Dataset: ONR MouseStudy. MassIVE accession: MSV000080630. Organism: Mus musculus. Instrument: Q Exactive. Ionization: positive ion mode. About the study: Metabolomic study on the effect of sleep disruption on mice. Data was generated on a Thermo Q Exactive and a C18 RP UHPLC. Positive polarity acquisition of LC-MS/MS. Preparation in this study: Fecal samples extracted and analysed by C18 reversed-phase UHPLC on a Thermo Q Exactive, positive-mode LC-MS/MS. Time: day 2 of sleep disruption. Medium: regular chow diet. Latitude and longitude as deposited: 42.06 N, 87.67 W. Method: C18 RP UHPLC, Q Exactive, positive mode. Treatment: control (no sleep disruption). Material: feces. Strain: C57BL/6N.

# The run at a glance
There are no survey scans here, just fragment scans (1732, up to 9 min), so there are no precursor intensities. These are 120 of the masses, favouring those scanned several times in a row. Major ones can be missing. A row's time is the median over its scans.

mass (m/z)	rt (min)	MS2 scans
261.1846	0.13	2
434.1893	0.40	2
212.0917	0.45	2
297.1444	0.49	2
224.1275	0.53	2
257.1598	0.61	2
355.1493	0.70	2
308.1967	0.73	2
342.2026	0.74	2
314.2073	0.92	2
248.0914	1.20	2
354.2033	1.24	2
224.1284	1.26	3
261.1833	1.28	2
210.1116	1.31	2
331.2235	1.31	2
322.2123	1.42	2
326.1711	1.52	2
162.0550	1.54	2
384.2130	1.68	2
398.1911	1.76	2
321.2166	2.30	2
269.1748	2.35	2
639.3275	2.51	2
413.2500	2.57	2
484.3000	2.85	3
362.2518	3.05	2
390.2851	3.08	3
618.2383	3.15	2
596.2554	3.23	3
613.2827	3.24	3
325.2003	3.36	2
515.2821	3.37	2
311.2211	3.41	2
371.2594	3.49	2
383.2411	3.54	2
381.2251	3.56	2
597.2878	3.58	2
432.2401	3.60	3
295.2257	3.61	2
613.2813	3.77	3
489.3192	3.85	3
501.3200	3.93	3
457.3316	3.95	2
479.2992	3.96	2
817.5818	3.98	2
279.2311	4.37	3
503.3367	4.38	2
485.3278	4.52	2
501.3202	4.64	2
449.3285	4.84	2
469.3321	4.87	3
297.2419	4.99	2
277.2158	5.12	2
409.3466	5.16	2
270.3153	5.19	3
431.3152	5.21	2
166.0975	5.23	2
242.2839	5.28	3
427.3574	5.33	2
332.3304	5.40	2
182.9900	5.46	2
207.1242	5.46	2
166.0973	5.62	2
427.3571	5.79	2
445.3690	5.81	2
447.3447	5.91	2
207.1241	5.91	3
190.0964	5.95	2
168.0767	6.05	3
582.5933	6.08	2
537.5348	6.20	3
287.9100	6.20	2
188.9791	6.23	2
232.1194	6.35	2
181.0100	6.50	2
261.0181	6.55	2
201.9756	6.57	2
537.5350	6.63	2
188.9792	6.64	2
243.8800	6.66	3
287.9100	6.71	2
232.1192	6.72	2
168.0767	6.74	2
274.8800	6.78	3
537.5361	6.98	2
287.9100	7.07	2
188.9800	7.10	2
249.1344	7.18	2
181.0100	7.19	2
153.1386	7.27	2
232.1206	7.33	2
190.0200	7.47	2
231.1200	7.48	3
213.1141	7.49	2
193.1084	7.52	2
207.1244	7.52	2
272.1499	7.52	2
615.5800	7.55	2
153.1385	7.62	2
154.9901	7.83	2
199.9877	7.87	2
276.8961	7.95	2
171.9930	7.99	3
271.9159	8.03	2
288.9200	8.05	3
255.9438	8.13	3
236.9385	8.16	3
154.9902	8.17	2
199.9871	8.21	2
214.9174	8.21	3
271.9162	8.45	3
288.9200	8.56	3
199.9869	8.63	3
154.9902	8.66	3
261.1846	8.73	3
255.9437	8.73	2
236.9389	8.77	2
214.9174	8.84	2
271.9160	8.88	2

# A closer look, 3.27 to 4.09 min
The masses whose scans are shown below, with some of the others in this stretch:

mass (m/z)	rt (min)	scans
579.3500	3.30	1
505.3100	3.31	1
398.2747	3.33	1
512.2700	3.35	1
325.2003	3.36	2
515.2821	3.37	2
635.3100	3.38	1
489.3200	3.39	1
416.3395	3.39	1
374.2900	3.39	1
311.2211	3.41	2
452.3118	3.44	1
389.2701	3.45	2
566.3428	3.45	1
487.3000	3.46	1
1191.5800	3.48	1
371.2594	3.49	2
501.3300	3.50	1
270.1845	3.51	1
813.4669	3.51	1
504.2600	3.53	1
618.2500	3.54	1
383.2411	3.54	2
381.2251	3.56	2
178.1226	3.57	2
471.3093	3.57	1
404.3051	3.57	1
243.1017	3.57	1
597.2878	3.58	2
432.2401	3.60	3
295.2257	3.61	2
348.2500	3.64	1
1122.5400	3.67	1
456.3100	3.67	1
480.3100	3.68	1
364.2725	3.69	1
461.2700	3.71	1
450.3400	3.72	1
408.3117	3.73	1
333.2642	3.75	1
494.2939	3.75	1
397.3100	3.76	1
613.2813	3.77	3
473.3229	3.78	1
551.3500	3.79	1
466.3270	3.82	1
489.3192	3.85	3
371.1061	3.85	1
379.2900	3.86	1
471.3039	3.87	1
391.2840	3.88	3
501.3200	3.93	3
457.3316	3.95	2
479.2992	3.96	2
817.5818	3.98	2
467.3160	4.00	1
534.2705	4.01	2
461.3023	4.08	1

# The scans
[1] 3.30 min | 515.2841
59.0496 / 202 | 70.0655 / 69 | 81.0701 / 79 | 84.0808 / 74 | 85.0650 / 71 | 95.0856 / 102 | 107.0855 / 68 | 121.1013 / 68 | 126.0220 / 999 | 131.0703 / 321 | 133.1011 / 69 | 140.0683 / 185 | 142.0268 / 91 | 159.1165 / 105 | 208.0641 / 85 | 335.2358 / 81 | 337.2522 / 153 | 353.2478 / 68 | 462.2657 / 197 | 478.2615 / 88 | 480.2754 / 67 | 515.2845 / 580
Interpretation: Tentative composition C26H44NO7S+. The selected precursor is its M+1 isotope peak.

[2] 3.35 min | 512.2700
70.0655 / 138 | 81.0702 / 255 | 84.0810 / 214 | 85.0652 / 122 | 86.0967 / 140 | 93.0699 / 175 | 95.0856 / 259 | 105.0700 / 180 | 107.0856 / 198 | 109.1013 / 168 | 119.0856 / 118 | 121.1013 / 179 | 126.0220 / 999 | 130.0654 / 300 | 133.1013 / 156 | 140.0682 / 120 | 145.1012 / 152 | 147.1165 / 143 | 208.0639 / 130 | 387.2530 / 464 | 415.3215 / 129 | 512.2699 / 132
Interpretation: Ion C26H42NO7S+, likely [M+H]+ of C26H41NO7S; structure open.
Peak assignments: 512.2699 C26H42NO7S+ (precursor) | 387.2530 C24H35O4+ | 208.0639 C7H14NO4S+ | 147.1165 C11H15+ | 145.1012 C11H13+ | 133.1013 C10H13+ | 130.0654 C9H8N+ | 126.0220 C2H8NO3S+ | 119.0856 C9H11+ | 109.1013 C8H13+ | 107.0856 C8H11+ | 105.0700 C8H9+ | 95.0856 C7H11+ | 93.0699 C7H9+ | 86.0967 C5H12N+ | 85.0652 C5H9O+ | 84.0810 C5H10N+ | 81.0702 C6H9+ | 70.0655 C4H8N+

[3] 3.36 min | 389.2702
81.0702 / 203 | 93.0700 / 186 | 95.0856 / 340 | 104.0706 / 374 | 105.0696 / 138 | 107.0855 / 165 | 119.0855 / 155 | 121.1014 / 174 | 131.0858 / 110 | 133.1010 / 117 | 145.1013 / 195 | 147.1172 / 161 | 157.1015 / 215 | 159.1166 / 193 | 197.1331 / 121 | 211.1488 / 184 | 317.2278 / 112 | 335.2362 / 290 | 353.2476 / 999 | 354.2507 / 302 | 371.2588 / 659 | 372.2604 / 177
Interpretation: Tentative composition C24H37O4+. Likely class: Steroids and steroid derivatives.
Peak assignments: 371.2588 C24H35O3+ (H2O lost) | 353.2476 C24H33O2+ (2 H2O lost) | 335.2362 C24H31O+ (3 H2O lost) | 317.2278 C24H29+ | 211.1488 C16H19+ | 197.1331 C15H17+ | 159.1166 C12H15+ | 157.1015 C12H13+ | 147.1172 C11H15+ | 145.1013 C11H13+ | 133.1010 C10H13+ | 131.0858 C10H11+ | 119.0855 C9H11+ | 107.0855 C8H11+ | 105.0696 C8H9+ | 95.0856 C7H11+ | 93.0700 C7H9+ | 81.0702 C6H9+

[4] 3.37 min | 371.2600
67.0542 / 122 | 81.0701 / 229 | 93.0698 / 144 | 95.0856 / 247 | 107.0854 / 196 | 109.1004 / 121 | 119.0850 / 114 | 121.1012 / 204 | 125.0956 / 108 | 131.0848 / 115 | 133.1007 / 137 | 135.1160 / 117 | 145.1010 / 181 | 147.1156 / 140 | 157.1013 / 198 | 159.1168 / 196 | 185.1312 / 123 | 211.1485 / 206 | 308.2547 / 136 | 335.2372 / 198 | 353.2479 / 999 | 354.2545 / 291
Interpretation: Fragments with one fitting formula: 159.1168 C12H15+, 157.1013 C12H13+, 145.1010 C11H13+, 133.1007 C10H13+, 131.0848 C10H11+, 119.0850 C9H11+, 109.1004 C8H13+, 107.0854 C8H11+, 95.0856 C7H11+, 93.0698 C7H9+, 81.0701 C6H9+, 67.0542 C5H7+.

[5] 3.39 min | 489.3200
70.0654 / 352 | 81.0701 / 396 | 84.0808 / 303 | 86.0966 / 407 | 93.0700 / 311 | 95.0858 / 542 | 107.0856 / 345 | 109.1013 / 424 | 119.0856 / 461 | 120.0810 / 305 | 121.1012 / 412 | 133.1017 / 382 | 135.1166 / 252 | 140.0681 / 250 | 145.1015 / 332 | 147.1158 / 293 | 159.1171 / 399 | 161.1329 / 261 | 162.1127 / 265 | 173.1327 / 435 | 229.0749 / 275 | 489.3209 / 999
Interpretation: Fragments with one fitting formula: 173.1327 C13H17+, 161.1329 C12H17+, 159.1171 C12H15+, 145.1015 C11H13+, 135.1166 C10H15+, 133.1017 C10H13+, 120.0810 C8H10N+, 119.0856 C9H11+, 109.1013 C8H13+, 107.0856 C8H11+, 95.0858 C7H11+, 93.0700 C7H9+, 86.0966 C5H12N+, 84.0808 C5H10N+, 81.0701 C6H9+, 70.0654 C4H8N+. Possible markers: 120.0810 (phenylalanine immonium), 86.0966 (leucine or isoleucine immonium), 84.0808 (lysine or pipecolate immonium).

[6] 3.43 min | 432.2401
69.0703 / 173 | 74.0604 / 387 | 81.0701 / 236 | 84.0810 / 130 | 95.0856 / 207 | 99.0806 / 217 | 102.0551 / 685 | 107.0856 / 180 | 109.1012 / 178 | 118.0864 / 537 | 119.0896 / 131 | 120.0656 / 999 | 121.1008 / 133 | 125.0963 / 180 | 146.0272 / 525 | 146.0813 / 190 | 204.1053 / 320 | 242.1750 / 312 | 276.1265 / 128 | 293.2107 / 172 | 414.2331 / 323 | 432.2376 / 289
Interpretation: Tentative composition C21H38NO6S+. This scan alone may not settle the call.
Peak assignments: 432.2376 C21H38NO6S+ (precursor) | 414.2331 C21H36NO5S+ (H2O lost) | 293.2107 C18H29O3+ | 276.1265 C12H22NO4S+ | 242.1750 C13H24NO3+ | 204.1053 C9H18NO2S+ | 146.0813 C6H12NO3+ | 146.0272 C5H8NO2S+ | 125.0963 C8H13O+ | 120.0656 C4H10NO3+ | 118.0864 C5H12NO2+ | 109.1012 C8H13+ | 107.0856 C8H11+ | 102.0551 C4H8NO2+ | 99.0806 C6H11O+ | 95.0856 C7H11+ | 84.0810 C5H10N+ | 81.0701 C6H9+ | 74.0604 C3H8NO+ | 69.0703 C5H9+

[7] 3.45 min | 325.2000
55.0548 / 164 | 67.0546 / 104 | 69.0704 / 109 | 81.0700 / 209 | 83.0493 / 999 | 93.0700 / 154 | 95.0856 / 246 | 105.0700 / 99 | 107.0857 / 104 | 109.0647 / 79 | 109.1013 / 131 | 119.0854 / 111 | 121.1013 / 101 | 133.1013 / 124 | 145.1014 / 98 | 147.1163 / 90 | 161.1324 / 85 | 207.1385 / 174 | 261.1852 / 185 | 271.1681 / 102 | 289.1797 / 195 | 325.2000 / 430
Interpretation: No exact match. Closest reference: FA 18:2;O3 ([M+H-H2O]+ 311.2217), shifted by +13.9793 (+O -H2). Ion formula C18H29O5+. Treat the relationship as a lead only.
Peak assignments: 325.2000 C18H29O5+ (precursor) | 289.1797 C18H25O3+ (2 H2O lost) | 271.1681 C18H23O2+ (3 H2O lost) | 161.1324 C12H17+ | 147.1163 C11H15+ | 145.1014 C11H13+ | 133.1013 C10H13+ | 119.0854 C9H11+ | 109.1013 C8H13+ | 109.0647 C7H9O+ | 107.0857 C8H11+ | 105.0700 C8H9+ | 95.0856 C7H11+ | 93.0700 C7H9+ | 83.0493 C5H7O+ | 81.0700 C6H9+ | 69.0704 C5H9+ | 67.0546 C5H7+ | 55.0548 C4H7+

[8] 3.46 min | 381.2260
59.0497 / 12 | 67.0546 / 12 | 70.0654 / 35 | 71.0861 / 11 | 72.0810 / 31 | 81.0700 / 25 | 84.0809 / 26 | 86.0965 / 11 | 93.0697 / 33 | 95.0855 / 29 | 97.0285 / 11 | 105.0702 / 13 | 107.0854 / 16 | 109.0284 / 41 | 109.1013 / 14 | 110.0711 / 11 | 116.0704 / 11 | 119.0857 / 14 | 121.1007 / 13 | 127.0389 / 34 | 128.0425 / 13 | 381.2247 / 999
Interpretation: Fragments with one fitting formula: 119.0857 C9H11+, 116.0704 C5H10NO2+, 109.1013 C8H13+, 107.0854 C8H11+, 105.0702 C8H9+, 95.0855 C7H11+, 93.0697 C7H9+, 86.0965 C5H12N+, 84.0809 C5H10N+, 81.0700 C6H9+, 72.0810 C4H10N+, 71.0861 C5H11+, 70.0654 C4H8N+, 67.0546 C5H7+, 59.0497 C3H7O+. Possible markers: 86.0965 (leucine or isoleucine immonium), 84.0809 (lysine or pipecolate immonium), 70.0654 (proline immonium).

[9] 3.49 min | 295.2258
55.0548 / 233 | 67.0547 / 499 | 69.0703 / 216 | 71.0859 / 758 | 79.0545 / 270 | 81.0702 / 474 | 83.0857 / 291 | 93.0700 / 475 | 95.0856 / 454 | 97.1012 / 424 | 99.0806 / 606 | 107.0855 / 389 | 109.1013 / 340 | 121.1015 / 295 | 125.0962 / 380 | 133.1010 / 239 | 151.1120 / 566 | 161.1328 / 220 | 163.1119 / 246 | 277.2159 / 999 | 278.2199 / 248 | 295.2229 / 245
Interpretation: The ion is C18H31O3+.
Peak assignments: 277.2159 C18H29O2+ (H2O lost) | 163.1119 C11H15O+ | 161.1328 C12H17+ | 151.1120 C10H15O+ | 133.1010 C10H13+ | 125.0962 C8H13O+ | 109.1013 C8H13+ | 107.0855 C8H11+ | 99.0806 C6H11O+ | 97.1012 C7H13+ | 95.0856 C7H11+ | 93.0700 C7H9+ | 83.0857 C6H11+ | 81.0702 C6H9+ | 79.0545 C6H7+ | 71.0859 C5H11+ | 69.0703 C5H9+ | 67.0547 C5H7+ | 55.0548 C4H7+

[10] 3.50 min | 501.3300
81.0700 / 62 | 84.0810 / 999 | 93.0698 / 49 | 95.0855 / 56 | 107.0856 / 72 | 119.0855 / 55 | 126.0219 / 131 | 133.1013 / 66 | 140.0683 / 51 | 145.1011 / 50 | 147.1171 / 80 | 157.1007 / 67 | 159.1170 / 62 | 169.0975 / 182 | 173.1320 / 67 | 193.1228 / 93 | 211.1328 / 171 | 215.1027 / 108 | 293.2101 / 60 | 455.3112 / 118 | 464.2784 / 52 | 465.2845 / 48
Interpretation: Tentative composition C29H45N2O5+.
Peak assignments: 293.2101 C18H29O3+ | 215.1027 C9H15N2O4+ | 211.1328 C12H19O3+ | 193.1228 C12H17O2+ | 173.1320 C13H17+ | 169.0975 C8H13N2O2+ | 159.1170 C12H15+ | 157.1007 C12H13+ | 147.1171 C11H15+ | 145.1011 C11H13+ | 133.1013 C10H13+ | 119.0855 C9H11+ | 107.0856 C8H11+ | 95.0855 C7H11+ | 93.0698 C7H9+ | 84.0810 C5H10N+ | 81.0700 C6H9+

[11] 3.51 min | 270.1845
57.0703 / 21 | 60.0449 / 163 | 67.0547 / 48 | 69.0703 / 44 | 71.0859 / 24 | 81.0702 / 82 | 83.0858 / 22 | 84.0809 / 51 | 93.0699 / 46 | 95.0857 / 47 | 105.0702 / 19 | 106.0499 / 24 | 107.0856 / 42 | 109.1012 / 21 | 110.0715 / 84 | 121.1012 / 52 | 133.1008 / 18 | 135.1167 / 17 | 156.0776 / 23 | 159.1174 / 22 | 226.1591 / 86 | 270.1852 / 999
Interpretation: The ion is C18H24NO+.
Peak assignments: 270.1852 C18H24NO+ (precursor) | 226.1591 C16H20N+ (C2H4O lost) | 159.1174 C12H15+ | 135.1167 C10H15+ | 133.1008 C10H13+ | 109.1012 C8H13+ | 107.0856 C8H11+ | 105.0702 C8H9+ | 95.0857 C7H11+ | 93.0699 C7H9+ | 84.0809 C5H10N+ | 83.0858 C6H11+ | 81.0702 C6H9+ | 71.0859 C5H11+ | 69.0703 C5H9+ | 67.0547 C5H7+ | 60.0449 C2H6NO+ | 57.0703 C4H9+

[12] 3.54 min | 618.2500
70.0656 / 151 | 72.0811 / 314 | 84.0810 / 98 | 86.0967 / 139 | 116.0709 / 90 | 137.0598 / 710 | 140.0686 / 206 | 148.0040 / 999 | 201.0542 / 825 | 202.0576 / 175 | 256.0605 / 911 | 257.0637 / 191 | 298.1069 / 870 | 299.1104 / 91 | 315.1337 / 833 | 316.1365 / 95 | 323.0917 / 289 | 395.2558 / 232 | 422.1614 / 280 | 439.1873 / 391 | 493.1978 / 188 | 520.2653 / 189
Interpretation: Fragments with one fitting formula: 116.0709 C5H10NO2+, 86.0967 C5H12N+, 84.0810 C5H10N+, 72.0811 C4H10N+, 70.0656 C4H8N+. Possible markers: 70.0656 (proline immonium).

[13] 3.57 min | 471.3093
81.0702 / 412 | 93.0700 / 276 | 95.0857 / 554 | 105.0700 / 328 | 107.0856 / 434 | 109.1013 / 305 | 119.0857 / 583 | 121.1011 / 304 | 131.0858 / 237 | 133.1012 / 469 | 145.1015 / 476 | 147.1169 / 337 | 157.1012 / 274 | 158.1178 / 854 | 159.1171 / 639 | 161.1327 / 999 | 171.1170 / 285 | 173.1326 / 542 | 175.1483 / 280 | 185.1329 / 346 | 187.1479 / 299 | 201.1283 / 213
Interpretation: The ion is C29H43O5+.
Peak assignments: 201.1283 C14H17O+ | 187.1479 C14H19+ | 185.1329 C14H17+ | 175.1483 C13H19+ | 173.1326 C13H17+ | 171.1170 C13H15+ | 161.1327 C12H17+ | 159.1171 C12H15+ | 157.1012 C12H13+ | 147.1169 C11H15+ | 145.1015 C11H13+ | 133.1012 C10H13+ | 131.0858 C10H11+ | 119.0857 C9H11+ | 109.1013 C8H13+ | 107.0856 C8H11+ | 105.0700 C8H9+ | 95.0857 C7H11+ | 93.0700 C7H9+ | 81.0702 C6H9+

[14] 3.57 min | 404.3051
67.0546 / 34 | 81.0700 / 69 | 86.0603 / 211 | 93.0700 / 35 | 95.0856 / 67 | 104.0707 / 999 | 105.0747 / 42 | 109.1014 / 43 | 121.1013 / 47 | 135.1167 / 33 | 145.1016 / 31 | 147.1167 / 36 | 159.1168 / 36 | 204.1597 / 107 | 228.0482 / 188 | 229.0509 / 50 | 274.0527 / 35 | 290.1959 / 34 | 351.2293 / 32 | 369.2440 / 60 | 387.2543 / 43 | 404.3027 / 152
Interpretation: Fragments with one fitting formula: 104.0707 C4H10NO2+, 95.0856 C7H11+, 86.0603 C4H8NO+, 81.0700 C6H9+.

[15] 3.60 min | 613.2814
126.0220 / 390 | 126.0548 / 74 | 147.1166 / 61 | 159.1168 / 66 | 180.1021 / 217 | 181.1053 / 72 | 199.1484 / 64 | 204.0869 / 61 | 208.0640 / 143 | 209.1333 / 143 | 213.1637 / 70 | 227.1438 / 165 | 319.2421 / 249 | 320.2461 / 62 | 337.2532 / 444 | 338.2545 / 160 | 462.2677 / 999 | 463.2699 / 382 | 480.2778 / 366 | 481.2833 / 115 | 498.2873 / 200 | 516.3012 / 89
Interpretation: Tentatively 3-Sulfocholyltaurine, CC(CCC(=O)NCCS(=O)(=O)O)C1CCC2C3C(O)CC4CC(OS(=O)(=O)O)CCC4(C)C3CC(O)C12C or a related isomer (C26H45NO10S2, [M+NH4]+). Likely class: Steroids and steroid derivatives.
Chance of each structure for C26H45NO10S2 [M+NH4]+: 3-Sulfocholyltaurine, CC(CCC(=O)NCCS(=O)(=O)O)C1CCC2C3C(O)CC4CC(OS(=O)(=O)O)CCC4(C)C3CC(O)C12C, p=0.28 | CC(CCC(=O)NCCS(=O)(=O)O)C1CCC2C3C(OS(=O)(=O)O)CC4CC(O)CCC4(C)C3CC(O)C12C, p=0.14 | CC(CCC(=O)NCCS(=O)(=O)O)C1CCC2C3C(O)CC4CC(O)CCC4(C)C3CC(OS(=O)(=O)O)C12C (in silico), p=0.03 | not listed, p=0.55
Peak assignments: 516.3012 C26H46NO7S+ (H3NO3S lost) | 480.2778 C22H42NO10+ | 227.1438 C16H19O+ | 213.1637 C16H21+ | 208.0640 C7H14NO4S+ | 199.1484 C15H19+ | 180.1021 C10H14NO2+ | 159.1168 C12H15+ | 147.1166 C11H15+ | 126.0548 C6H8NO2+ | 126.0220 C2H8NO3S+

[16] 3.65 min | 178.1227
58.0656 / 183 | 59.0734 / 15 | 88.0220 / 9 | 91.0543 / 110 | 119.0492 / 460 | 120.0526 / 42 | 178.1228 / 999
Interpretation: The ion is C11H16NO+. Likely class: Benzene and substituted derivatives.
Chance of each structure for C11H16NO [M]+: (3-formylphenyl)methyl-trimethylazanium, C[N+](C)(C)Cc1cccc(C=O)c1, p=0.34 | (2-formylphenyl)methyl-trimethylazanium, C[N+](C)(C)Cc1ccccc1C=O, p=0.27 | trimethyl(phenacyl)azanium, C[N+](C)(C)CC(=O)c1ccccc1, p=0.16 | (4-formylphenyl)methyl-trimethylazanium, C[N+](C)(C)Cc1ccc(C=O)cc1, p=0.04 | not listed, p=0.19
Peak assignments: 178.1228 C11H16NO+ (precursor) | 119.0492 C8H7O+ (C3H9N lost) | 91.0543 C7H7+ (C4H9NO lost) | 58.0656 C3H8N+

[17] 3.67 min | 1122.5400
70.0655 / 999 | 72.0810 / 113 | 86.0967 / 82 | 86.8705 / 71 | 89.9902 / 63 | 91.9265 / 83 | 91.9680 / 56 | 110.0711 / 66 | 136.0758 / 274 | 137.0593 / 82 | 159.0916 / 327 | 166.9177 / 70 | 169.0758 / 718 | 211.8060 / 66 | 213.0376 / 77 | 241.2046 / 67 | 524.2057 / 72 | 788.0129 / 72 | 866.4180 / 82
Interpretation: Fragments with one fitting formula: 159.0916 C10H11N2+, 86.0967 C5H12N+, 72.0810 C4H10N+, 70.0655 C4H8N+. Possible markers: 159.0916 (tryptophan immonium), 70.0655 (proline immonium).

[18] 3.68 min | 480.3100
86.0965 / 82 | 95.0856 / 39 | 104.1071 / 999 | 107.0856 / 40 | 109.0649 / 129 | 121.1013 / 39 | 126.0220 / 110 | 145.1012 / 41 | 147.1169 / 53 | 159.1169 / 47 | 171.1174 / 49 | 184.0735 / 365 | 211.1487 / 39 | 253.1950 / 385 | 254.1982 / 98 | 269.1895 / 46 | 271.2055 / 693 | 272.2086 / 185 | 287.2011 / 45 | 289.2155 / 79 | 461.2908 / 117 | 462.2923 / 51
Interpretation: Fragments are those of a lysophosphatidylcholine. Mass fits LPC 15:1, C23H46NO7P, as [M+H]+. Double-bond position and branching are not determined.
Peak assignments: 269.1895 C12H30O4P+ | 253.1950 C19H25+ | 184.0735 C5H15NO4P+ | 171.1174 C13H15+ | 159.1169 C12H15+ | 147.1169 C11H15+ | 145.1012 C11H13+ | 109.0649 C7H9O+ | 107.0856 C8H11+ | 104.1071 C5H14NO+ | 86.0965 C5H12N+

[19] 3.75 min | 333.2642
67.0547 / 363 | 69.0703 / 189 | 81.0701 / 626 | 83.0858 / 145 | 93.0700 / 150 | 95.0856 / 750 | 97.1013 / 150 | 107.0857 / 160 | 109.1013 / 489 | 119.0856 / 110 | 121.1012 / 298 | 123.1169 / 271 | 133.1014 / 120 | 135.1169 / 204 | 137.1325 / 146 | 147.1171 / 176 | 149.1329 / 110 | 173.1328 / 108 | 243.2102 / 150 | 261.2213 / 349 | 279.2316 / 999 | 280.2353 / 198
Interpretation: Ion C18H37O5+, likely [M+H]+ of C18H36O5; structure open. This scan alone may not settle the call.
Peak assignments: 279.2316 C18H31O2+ (3 H2O lost) | 261.2213 C18H29O+ | 243.2102 C18H27+ | 173.1328 C13H17+ | 149.1329 C11H17+ | 147.1171 C11H15+ | 137.1325 C10H17+ | 135.1169 C10H15+ | 133.1014 C10H13+ | 123.1169 C9H15+ | 119.0856 C9H11+ | 109.1013 C8H13+ | 107.0857 C8H11+ | 97.1013 C7H13+ | 95.0856 C7H11+ | 93.0700 C7H9+ | 83.0858 C6H11+ | 81.0701 C6H9+ | 69.0703 C5H9+ | 67.0547 C5H7+

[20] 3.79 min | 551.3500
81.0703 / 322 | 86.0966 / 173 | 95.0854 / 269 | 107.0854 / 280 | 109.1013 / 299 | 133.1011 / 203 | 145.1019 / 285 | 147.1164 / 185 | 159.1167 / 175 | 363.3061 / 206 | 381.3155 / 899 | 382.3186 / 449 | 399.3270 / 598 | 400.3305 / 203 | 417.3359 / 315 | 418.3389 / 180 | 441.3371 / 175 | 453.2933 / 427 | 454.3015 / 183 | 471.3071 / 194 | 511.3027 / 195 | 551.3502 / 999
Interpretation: Fragments with one fitting formula: 159.1167 C12H15+, 147.1164 C11H15+, 145.1019 C11H13+, 133.1011 C10H13+, 109.1013 C8H13+, 107.0854 C8H11+, 95.0854 C7H11+, 86.0966 C5H12N+, 81.0703 C6H9+. Possible markers: 86.0966 (leucine or isoleucine immonium). Tentative formulas, best first: C30H51N2O5S+ 0.10.

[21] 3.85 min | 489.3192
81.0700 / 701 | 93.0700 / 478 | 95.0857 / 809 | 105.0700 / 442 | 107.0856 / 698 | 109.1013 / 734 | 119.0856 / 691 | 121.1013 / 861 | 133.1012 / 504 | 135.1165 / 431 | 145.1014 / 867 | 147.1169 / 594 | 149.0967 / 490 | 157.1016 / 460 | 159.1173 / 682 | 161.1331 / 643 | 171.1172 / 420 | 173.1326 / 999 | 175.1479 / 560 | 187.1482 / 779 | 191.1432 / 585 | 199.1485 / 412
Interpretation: Level 3: related to the [M+H-H2O]+ ion of Arjungenin, CC1(C)CCC2(C(=O)O)CCC3(C)C(=CCC4C5(C)CC(O)C(O)C(C)(CO)C5CCC43C)C2C1O, with +O -CH2 (+1.9793 Da). That gives C29H45O6+. The link is tentative.
Peak assignments: 199.1485 C15H19+ | 191.1432 C13H19O+ | 187.1482 C14H19+ | 175.1479 C13H19+ | 173.1326 C13H17+ | 171.1172 C13H15+ | 161.1331 C12H17+ | 159.1173 C12H15+ | 157.1016 C12H13+ | 149.0967 C10H13O+ | 147.1169 C11H15+ | 145.1014 C11H13+ | 135.1165 C10H15+ | 133.1012 C10H13+ | 119.0856 C9H11+ | 109.1013 C8H13+ | 105.0700 C8H9+ | 95.0857 C7H11+ | 93.0700 C7H9+

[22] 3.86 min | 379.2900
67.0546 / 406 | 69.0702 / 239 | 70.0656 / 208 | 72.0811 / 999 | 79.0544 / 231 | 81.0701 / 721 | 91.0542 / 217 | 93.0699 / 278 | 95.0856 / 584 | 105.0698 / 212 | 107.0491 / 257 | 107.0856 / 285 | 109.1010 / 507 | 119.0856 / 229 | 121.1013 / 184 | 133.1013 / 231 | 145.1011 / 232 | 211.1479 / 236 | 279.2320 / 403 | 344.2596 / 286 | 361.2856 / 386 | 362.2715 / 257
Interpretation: Fragments with one fitting formula: 145.1011 C11H13+, 133.1013 C10H13+, 119.0856 C9H11+, 109.1010 C8H13+, 107.0856 C8H11+, 105.0698 C8H9+, 95.0856 C7H11+, 93.0699 C7H9+, 91.0542 C7H7+, 81.0701 C6H9+, 79.0544 C6H7+, 72.0811 C4H10N+, 70.0656 C4H8N+, 69.0702 C5H9+, 67.0546 C5H7+. Possible markers: 91.0542 (benzyl or tropylium), 70.0656 (proline immonium).

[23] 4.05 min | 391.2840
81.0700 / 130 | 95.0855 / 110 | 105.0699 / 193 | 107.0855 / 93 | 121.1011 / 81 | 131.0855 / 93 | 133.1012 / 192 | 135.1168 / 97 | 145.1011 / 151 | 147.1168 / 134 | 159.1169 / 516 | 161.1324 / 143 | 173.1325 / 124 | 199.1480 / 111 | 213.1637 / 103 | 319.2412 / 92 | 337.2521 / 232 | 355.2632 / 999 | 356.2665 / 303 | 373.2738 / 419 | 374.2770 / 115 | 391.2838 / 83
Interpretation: The ion is C24H39O4+. Likely class: Steroids and steroid derivatives.
Peak assignments: 391.2838 C24H39O4+ (precursor) | 373.2738 C24H37O3+ (H2O lost) | 355.2632 C24H35O2+ (2 H2O lost) | 337.2521 C24H33O+ (3 H2O lost) | 319.2412 C24H31+ | 213.1637 C16H21+ | 199.1480 C15H19+ | 173.1325 C13H17+ | 161.1324 C12H17+ | 159.1169 C12H15+ | 147.1168 C11H15+ | 145.1011 C11H13+ | 135.1168 C10H15+ | 133.1012 C10H13+ | 131.0855 C10H11+ | 107.0855 C8H11+ | 105.0699 C8H9+ | 95.0855 C7H11+ | 81.0700 C6H9+

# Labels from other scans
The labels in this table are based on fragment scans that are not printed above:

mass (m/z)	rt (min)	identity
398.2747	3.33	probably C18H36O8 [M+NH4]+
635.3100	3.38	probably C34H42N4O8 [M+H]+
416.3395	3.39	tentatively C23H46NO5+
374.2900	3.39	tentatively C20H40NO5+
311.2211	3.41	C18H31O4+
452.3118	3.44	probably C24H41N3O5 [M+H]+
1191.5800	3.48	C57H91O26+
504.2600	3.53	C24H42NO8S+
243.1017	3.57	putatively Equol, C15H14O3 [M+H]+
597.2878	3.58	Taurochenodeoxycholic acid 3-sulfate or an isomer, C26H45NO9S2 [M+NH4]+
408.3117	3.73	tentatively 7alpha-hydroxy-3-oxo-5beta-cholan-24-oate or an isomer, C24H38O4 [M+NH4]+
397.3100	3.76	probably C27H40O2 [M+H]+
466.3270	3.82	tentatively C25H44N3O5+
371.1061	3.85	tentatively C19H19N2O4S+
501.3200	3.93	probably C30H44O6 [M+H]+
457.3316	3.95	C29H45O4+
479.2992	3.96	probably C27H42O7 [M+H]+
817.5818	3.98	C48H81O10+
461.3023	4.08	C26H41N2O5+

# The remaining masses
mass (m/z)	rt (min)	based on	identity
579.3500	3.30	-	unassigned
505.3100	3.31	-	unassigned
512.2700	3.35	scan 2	probably C26H41NO7S [M+H]+
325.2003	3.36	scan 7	C18H29O5+
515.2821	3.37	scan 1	perhaps an isotope peak of C26H44NO7S+
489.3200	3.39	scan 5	unassigned
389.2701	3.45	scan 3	tentatively C24H37O4+
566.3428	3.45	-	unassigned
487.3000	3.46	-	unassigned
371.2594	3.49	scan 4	unassigned
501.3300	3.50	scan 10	tentatively C29H45N2O5+
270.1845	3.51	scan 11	C18H24NO+
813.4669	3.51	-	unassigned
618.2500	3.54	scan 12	unassigned
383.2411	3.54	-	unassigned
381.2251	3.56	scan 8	unassigned
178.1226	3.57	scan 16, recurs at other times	C11H16NO+ (perhaps background, or a peak's tail)
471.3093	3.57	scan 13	C29H43O5+
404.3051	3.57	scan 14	unassigned
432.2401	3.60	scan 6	tentatively C21H38NO6S+
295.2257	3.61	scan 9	C18H31O3+
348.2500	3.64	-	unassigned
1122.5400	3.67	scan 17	unassigned
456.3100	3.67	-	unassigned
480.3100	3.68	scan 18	LPC 15:1, C23H46NO7P [M+H]+
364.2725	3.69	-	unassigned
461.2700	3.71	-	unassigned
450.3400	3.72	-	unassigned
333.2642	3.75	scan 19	probably C18H36O5 [M+H]+
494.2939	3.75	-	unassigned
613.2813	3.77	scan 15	tentatively 3-Sulfocholyltaurine or an isomer, C26H45NO10S2 [M+NH4]+
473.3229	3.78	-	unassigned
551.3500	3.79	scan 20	unassigned
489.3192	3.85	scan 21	C29H45O6+
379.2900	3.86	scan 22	unassigned
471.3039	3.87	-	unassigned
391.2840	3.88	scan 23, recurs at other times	C24H39O4+ (perhaps background, or a peak's tail)
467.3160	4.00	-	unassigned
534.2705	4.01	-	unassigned